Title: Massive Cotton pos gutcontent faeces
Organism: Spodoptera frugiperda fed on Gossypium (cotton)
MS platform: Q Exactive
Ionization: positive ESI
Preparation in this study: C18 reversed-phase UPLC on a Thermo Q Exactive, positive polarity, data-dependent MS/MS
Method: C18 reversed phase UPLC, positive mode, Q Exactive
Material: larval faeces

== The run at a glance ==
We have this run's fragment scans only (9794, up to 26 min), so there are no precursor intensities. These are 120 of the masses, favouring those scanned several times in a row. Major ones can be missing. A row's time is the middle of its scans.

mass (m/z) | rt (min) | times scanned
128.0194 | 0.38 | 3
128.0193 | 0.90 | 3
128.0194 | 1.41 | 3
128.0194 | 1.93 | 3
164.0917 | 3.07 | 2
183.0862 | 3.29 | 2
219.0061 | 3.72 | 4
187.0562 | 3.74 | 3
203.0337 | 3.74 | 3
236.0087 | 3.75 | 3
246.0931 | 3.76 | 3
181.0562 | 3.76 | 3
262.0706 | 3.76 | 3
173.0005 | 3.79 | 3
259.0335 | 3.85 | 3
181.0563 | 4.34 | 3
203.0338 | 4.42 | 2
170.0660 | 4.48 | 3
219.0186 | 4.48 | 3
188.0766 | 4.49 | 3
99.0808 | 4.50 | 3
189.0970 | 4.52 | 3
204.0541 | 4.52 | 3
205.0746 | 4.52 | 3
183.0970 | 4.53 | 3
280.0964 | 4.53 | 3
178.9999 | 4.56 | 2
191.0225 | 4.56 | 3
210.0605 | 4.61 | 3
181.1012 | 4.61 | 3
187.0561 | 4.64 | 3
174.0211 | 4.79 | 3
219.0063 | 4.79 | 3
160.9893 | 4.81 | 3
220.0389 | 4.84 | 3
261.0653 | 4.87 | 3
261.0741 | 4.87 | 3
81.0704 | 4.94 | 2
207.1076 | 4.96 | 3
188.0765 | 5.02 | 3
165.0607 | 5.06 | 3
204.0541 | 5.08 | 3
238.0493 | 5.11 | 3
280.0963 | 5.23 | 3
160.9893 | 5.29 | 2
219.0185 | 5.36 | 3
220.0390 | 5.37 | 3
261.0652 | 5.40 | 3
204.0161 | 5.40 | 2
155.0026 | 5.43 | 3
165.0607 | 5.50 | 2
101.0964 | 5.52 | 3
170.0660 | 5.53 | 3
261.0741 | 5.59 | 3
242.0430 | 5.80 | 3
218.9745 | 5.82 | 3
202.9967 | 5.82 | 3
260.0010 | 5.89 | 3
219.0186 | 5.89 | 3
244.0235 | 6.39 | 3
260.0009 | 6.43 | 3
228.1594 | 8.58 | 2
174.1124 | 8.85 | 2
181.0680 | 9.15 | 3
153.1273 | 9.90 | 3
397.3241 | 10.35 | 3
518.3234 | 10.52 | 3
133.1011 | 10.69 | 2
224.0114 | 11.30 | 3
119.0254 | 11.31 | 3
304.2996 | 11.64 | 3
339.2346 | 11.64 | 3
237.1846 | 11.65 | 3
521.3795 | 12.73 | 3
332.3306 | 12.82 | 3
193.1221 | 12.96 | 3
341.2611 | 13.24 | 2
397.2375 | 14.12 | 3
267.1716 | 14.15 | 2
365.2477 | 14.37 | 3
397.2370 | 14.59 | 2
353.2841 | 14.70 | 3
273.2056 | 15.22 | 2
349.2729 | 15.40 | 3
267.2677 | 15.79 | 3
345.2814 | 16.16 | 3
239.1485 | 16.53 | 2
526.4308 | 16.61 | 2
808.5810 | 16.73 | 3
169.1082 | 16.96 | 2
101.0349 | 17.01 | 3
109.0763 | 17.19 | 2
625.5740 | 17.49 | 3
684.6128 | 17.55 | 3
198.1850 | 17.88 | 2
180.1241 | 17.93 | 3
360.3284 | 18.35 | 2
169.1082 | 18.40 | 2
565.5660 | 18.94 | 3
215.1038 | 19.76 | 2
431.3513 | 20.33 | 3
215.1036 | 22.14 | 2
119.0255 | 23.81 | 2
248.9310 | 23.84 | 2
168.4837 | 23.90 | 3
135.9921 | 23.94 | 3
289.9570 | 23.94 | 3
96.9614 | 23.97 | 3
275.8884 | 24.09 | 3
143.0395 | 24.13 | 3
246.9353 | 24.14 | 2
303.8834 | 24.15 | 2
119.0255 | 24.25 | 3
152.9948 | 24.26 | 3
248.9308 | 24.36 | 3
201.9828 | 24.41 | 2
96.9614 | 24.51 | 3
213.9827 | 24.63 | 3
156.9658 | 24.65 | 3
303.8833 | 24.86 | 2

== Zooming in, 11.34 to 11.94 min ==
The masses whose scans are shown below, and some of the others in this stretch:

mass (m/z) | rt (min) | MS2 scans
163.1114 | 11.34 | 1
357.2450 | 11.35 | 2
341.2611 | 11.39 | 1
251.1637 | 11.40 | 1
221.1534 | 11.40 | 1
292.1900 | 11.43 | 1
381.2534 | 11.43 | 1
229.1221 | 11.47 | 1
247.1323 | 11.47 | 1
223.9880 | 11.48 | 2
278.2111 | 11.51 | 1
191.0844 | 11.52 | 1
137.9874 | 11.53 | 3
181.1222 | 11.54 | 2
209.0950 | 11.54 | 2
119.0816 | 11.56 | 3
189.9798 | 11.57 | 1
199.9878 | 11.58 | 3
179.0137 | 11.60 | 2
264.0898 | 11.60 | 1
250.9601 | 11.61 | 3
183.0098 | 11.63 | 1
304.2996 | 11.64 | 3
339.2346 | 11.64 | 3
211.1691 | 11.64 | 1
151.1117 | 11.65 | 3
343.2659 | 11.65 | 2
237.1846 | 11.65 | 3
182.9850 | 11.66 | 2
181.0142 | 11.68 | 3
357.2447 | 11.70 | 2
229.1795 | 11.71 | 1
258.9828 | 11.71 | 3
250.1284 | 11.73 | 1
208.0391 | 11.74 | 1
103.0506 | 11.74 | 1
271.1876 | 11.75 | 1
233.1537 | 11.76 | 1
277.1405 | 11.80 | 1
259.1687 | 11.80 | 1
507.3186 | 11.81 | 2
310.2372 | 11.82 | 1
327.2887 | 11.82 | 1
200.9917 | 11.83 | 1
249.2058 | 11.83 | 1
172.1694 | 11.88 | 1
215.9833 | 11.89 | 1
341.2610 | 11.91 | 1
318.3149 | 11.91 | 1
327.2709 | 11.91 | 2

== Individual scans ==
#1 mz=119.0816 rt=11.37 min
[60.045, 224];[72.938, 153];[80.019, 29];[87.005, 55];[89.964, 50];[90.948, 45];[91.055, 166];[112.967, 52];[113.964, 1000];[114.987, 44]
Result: Ion formula probably C4H11N2O2+. Some main peaks are unassigned, so the spectrum may be mixed.

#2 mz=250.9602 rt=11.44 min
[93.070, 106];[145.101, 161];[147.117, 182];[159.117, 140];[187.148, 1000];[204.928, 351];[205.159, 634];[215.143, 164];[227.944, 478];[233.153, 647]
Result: Likely inorganic or metal-containing ion. This scan alone may not settle the call.

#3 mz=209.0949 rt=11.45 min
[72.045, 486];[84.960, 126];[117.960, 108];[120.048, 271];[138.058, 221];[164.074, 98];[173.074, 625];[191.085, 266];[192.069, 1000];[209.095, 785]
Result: Ion formula probably C7H17N2O3S+. This spectrum alone may not be enough to confirm it.
Peak formulas, by exact mass:
- 209.095: C7H17N2O3S+ precursor
- 192.069: C7H14NO3S+ (loss of NH3)
- 191.085: C7H15N2O2S+ (loss of H2O)
- 173.074: C7H13N2OS+ (loss of 2 H2O)
- 164.074: C6H14NO2S+ (loss of CH3NO)
- 138.058: C4H12NO2S+ (loss of C3H5NO)
- 120.048: C4H10NOS+ (loss of C3H7NO2)
- 72.045: C3H6NO+

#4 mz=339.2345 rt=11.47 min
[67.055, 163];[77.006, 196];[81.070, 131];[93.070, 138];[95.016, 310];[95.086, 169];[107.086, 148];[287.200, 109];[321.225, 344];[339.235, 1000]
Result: Mass differences fit H2O to 321.225. Small ions: 107.086 C8H11+, 95.086 C7H11+, 93.070 C7H9+, 81.070 C6H9+, 67.055 C5H7+. No confident formula. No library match.

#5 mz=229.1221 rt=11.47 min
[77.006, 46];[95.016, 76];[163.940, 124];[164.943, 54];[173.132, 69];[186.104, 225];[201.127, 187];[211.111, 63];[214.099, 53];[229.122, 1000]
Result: Composition C15H17O2+; not identified further.
Peak formulas, by exact mass:
- 229.122: C15H17O2+ precursor
- 214.099: C14H14O2+•
- 211.111: C15H15O+ (loss of H2O)
- 201.127: C14H17O+ (loss of CO)
- 186.104: C13H14O+•
- 173.132: C13H17+ (loss of C2O2)

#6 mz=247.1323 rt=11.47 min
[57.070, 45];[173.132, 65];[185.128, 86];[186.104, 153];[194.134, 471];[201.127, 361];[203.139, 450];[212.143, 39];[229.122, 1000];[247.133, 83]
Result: Composition C15H19O3+; not identified further.
Peak formulas, by exact mass:
- 247.133: C15H19O3+ precursor
- 229.122: C15H17O2+ (loss of H2O)
- 201.127: C14H17O+ (loss of CH2O2)
- 186.104: C13H14O+•
- 173.132: C13H17+ (loss of C2H2O3)
- 57.070: C4H9+

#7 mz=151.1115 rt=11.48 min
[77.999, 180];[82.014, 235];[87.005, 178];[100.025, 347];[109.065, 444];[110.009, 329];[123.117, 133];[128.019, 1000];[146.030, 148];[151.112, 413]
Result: Likely formula C10H14O ([M+H]+, ion C10H15O+). Some main peaks are unassigned, so the spectrum may be mixed.

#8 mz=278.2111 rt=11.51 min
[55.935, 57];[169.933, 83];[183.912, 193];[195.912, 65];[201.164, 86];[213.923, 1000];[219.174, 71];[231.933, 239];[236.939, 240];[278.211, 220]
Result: Ion formula probably C17H28NO2+. This ion alone may not settle the call. Some main peaks are unassigned, so the spectrum may be mixed.

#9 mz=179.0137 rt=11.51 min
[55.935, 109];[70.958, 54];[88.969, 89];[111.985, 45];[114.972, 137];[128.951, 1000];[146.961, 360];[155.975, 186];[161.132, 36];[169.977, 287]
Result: Likely inorganic or metal-containing ion.

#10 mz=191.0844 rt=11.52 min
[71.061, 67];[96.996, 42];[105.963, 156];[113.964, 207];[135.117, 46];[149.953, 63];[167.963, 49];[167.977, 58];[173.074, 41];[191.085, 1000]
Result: Mass differences fit H2O to 173.074. Small ions: 71.061 C3H7N2+. No confident formula. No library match.

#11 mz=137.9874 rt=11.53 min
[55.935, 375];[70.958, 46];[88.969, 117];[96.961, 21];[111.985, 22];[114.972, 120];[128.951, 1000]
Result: Likely inorganic or metal-containing ion.

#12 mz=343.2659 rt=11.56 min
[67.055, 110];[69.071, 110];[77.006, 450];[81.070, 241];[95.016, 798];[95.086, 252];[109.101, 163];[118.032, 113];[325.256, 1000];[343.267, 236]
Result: Likely formula C20H38O2S ([M+H]+, ion C20H39O2S+).
Ranked candidates for C20H38O2S [M+H]+:
- CCCCCC=CCC=CCCCCCCCCS(=O)CCO (in silico) (18%)
- none of these (82%)
Peak formulas, by exact mass:
- 343.267: C20H39O2S+ precursor
- 109.101: C8H13+
- 95.086: C7H11+
- 95.016: C2H7O2S+
- 81.070: C6H9+
- 77.006: C2H5OS+
- 69.071: C5H9+
- 67.055: C5H7+

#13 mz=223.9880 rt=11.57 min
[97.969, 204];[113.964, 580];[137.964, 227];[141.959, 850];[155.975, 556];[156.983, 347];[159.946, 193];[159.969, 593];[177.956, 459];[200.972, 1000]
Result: Likely inorganic or metal-containing ion.

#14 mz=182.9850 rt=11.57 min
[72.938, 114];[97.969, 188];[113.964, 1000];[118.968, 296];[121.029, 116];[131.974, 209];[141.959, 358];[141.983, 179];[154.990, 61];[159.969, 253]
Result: Reads as iron adduct ion (FeC5H7N2O2+).

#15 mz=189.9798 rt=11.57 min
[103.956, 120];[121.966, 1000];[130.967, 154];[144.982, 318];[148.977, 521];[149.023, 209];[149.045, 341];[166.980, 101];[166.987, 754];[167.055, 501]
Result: Likely inorganic or metal-containing ion.

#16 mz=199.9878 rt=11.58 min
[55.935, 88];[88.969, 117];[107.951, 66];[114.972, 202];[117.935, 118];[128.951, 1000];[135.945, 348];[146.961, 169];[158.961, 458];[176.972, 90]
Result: Likely inorganic or metal-containing ion.

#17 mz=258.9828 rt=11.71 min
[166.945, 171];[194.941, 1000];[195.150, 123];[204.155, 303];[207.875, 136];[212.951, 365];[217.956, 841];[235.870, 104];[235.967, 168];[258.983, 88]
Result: Likely inorganic or metal-containing ion.

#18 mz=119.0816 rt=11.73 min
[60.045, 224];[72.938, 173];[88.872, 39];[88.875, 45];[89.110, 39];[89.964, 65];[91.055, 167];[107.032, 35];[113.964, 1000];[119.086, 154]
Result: Ion formula probably C4H11N2O2+. Some main peaks are unassigned, so the spectrum may be mixed.

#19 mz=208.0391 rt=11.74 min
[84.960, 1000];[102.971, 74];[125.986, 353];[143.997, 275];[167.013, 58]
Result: Reads as calcium adduct ion (CaC7H10N3O2+).

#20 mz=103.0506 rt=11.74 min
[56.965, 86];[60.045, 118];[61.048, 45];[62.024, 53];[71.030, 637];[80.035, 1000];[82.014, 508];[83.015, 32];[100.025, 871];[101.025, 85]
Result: Mass differences fit HNCO to 60.045. Small ions: 60.045 C2H6NO+. No confident formula. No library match.

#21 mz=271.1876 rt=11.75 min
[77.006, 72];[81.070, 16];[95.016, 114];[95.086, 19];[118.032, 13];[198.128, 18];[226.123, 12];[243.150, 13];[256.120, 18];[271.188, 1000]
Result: Composition C13H28NaO4+; not identified further. This ion alone may not settle the call.

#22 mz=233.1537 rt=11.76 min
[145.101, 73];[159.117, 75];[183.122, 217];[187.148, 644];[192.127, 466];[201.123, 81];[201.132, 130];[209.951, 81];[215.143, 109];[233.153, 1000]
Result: Composition C15H21O2+; not identified further.

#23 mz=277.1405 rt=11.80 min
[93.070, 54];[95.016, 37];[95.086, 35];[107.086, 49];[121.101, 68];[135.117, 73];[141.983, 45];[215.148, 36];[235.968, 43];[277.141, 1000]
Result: Composition C14H22NaO4+; not identified further. This ion alone may not settle the call.

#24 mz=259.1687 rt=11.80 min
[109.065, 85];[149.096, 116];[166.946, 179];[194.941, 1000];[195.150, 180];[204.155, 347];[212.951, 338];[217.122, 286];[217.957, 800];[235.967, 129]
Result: Ion formula probably C17H23O2+. Some main peaks are unassigned, so the spectrum may be mixed.

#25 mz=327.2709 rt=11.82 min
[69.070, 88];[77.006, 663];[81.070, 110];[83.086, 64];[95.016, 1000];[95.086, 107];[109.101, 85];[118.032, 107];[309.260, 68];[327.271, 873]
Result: Small ions: 109.101 C8H13+, 95.086 C7H11+, 83.086 C6H11+, 81.070 C6H9+, 69.070 C5H9+. No confident formula. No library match.

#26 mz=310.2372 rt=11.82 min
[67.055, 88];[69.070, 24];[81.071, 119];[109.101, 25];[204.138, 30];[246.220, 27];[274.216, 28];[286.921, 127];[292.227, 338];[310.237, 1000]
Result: Composition C18H32NO3+; not identified further.
Peak formulas, by exact mass:
- 310.237: C18H32NO3+ precursor
- 292.227: C18H30NO2+ (loss of H2O)
- 274.216: C18H28NO+ (loss of 2 H2O)
- 109.101: C8H13+
- 81.071: C6H9+
- 69.070: C5H9+
- 67.055: C5H7+

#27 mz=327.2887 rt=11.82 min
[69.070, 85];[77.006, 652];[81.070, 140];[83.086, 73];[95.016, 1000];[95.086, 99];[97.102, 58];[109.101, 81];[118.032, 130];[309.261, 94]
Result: Small ions: 109.101 C8H13+, 97.102 C7H13+, 95.086 C7H11+, 83.086 C6H11+, 81.070 C6H9+, 69.070 C5H9+. No confident formula. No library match.

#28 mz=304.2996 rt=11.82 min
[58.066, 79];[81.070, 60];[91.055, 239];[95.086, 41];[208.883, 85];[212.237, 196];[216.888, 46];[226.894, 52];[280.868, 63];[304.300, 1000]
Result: [M]+ of C21H38N: Benzododecinium, CCCCCCCCCCCC[N+](C)(C)Cc1ccccc1, or an isomer much like it. Likely class: Benzene and substituted derivatives.
Peak formulas, by exact mass:
- 304.300: C21H38N+ precursor
- 212.237: C14H30N+ (loss of C7H8)
- 95.086: C7H11+
- 91.055: C7H7+
- 81.070: C6H9+
- 58.066: C3H8N+

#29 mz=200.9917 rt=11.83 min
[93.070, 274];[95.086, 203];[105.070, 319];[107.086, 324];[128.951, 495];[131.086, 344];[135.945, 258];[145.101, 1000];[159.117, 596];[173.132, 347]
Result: Likely inorganic or metal-containing ion.

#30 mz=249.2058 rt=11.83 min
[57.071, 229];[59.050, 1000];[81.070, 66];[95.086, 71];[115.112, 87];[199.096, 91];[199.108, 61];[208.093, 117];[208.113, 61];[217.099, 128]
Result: Likely formula C13H28O4 ([M+H]+, ion C13H29O4+).
Ranked candidates for C13H28O4 [M+H]+:
- CC(C)(C)OCCCOCCCOCCCO (7%)
- 1-[1-(1-butoxypropan-2-yloxy)propan-2-yloxy]propan-1-ol, CCCCOCC(C)OCC(C)OC(O)CC (4%)
- 3-[3-(3-butoxypropoxy)propoxy]propan-1-ol, CCCCOCCCOCCCOCCCO (4%)
- Tri(propylene glycol) butyl ether, CCCCOCC(C)OCC(C)OCC(C)O (3%)
- none of these (82%)
Peak formulas, by exact mass:
- 115.112: C7H15O+
- 95.086: C7H11+
- 81.070: C6H9+
- 59.050: C3H7O+
- 57.071: C4H9+

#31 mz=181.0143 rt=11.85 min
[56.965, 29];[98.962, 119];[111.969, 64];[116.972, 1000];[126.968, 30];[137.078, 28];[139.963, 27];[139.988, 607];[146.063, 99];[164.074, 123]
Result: Likely inorganic or metal-containing ion.

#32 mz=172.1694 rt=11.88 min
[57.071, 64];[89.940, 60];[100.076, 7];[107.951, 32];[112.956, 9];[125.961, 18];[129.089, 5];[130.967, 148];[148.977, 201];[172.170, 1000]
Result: Ion formula probably C10H22NO+.

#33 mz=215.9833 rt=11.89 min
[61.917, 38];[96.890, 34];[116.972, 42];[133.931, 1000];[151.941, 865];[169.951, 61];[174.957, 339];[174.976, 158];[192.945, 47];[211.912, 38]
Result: Likely inorganic or metal-containing ion.

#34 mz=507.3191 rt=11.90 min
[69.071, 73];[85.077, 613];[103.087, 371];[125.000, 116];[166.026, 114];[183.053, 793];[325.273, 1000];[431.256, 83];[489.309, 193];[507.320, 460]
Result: Ion formula probably C24H48N2O7P+.
Peak formulas, by exact mass:
- 507.320: C24H48N2O7P+ precursor
- 489.309: C24H46N2O6P+ (loss of H2O)
- 431.256: C22H40O6P+ (loss of C2H8N2O)
- 325.273: C20H37O3+
- 183.053: C4H12N2O4P+
- 166.026: C4H9NO4P+
- 125.000: C2H6O4P+
- 103.087: C4H11N2O+
- 85.077: C4H9N2+
- 69.071: C5H9+

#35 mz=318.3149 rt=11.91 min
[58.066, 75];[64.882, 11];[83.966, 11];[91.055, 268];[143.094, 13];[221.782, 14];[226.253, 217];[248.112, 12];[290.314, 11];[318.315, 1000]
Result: [M]+ of C22H40N; probably Benzalkonium, CCCCCCCCCCCCC[N+](C)(C)Cc1ccccc1 or a near isomer. Likely class: Benzene and substituted derivatives.
Peak formulas, by exact mass:
- 318.315: C22H40N+ precursor
- 226.253: C15H32N+ (loss of C7H8)
- 91.055: C7H7+
- 58.066: C3H8N+

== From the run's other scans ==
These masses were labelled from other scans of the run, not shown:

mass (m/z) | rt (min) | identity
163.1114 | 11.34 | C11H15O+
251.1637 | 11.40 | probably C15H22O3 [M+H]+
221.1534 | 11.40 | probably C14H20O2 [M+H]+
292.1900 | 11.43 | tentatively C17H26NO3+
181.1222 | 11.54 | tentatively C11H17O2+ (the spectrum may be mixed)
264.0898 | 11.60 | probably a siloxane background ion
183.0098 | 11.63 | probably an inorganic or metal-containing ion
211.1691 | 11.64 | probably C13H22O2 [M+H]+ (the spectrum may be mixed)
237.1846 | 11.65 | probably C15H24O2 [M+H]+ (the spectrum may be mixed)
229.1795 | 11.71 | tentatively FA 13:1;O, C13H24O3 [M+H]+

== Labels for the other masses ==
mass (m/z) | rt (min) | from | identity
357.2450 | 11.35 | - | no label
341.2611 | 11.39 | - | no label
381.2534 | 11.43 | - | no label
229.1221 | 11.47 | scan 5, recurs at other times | C15H17O2+ (perhaps background, or a peak's tail)
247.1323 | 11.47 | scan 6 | C15H19O3+
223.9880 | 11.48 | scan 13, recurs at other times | probably an inorganic or metal-containing ion (perhaps background, or a peak's tail)
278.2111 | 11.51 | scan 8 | tentatively C17H28NO2+ (the spectrum may be mixed)
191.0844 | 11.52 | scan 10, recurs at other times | no label (perhaps background, or a peak's tail)
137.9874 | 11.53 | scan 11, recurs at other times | probably an inorganic or metal-containing ion (perhaps background, or a peak's tail)
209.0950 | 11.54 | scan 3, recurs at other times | tentatively C7H17N2O3S+ (perhaps background, or a peak's tail)
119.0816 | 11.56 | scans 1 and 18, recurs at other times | tentatively C4H11N2O2+ (the spectrum may be mixed) (perhaps background, or a peak's tail)
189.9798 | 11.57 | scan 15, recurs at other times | probably an inorganic or metal-containing ion (perhaps background, or a peak's tail)
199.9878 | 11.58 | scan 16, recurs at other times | probably an inorganic or metal-containing ion (perhaps background, or a peak's tail)
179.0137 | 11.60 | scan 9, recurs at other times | probably an inorganic or metal-containing ion (perhaps background, or a peak's tail)
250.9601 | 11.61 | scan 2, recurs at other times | probably an inorganic or metal-containing ion (perhaps background, or a peak's tail)
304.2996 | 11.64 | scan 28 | Benzododecinium or an isomer, C21H38N [M]+, usually a lab contaminant
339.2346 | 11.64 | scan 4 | no label
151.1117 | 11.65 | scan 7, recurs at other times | probably C10H14O [M+H]+ (the spectrum may be mixed) (perhaps background, or a peak's tail)
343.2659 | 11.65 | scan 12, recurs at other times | probably C20H38O2S [M+H]+ (perhaps background, or a peak's tail)
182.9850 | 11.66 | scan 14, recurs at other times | probably an iron adduct ion (perhaps background, or a peak's tail)
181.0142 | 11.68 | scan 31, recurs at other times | probably an inorganic or metal-containing ion (perhaps background, or a peak's tail)
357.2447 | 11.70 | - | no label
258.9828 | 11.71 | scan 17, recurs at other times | probably an inorganic or metal-containing ion (perhaps background, or a peak's tail)
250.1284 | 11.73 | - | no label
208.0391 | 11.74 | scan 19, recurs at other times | probably a calcium adduct ion (perhaps background, or a peak's tail)
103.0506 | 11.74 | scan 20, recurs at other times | no label (perhaps background, or a peak's tail)
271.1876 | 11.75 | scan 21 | probably C13H28NaO4+
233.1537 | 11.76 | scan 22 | probably C15H21O2+
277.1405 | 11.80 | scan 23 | probably C14H22NaO4+
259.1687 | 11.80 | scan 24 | tentatively C17H23O2+ (the spectrum may be mixed)
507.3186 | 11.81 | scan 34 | tentatively C24H48N2O7P+
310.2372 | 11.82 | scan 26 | C18H32NO3+
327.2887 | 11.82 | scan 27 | no label
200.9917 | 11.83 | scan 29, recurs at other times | probably an inorganic or metal-containing ion (perhaps background, or a peak's tail)
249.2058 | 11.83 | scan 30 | probably C13H28O4 [M+H]+
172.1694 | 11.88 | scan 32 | tentatively C10H22NO+
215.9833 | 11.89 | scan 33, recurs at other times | probably an inorganic or metal-containing ion (perhaps background, or a peak's tail)
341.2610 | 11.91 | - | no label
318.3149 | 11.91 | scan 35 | likely Benzalkonium or an isomer, C22H40N [M]+, usually a lab contaminant
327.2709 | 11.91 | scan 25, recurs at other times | no label (perhaps background, or a peak's tail)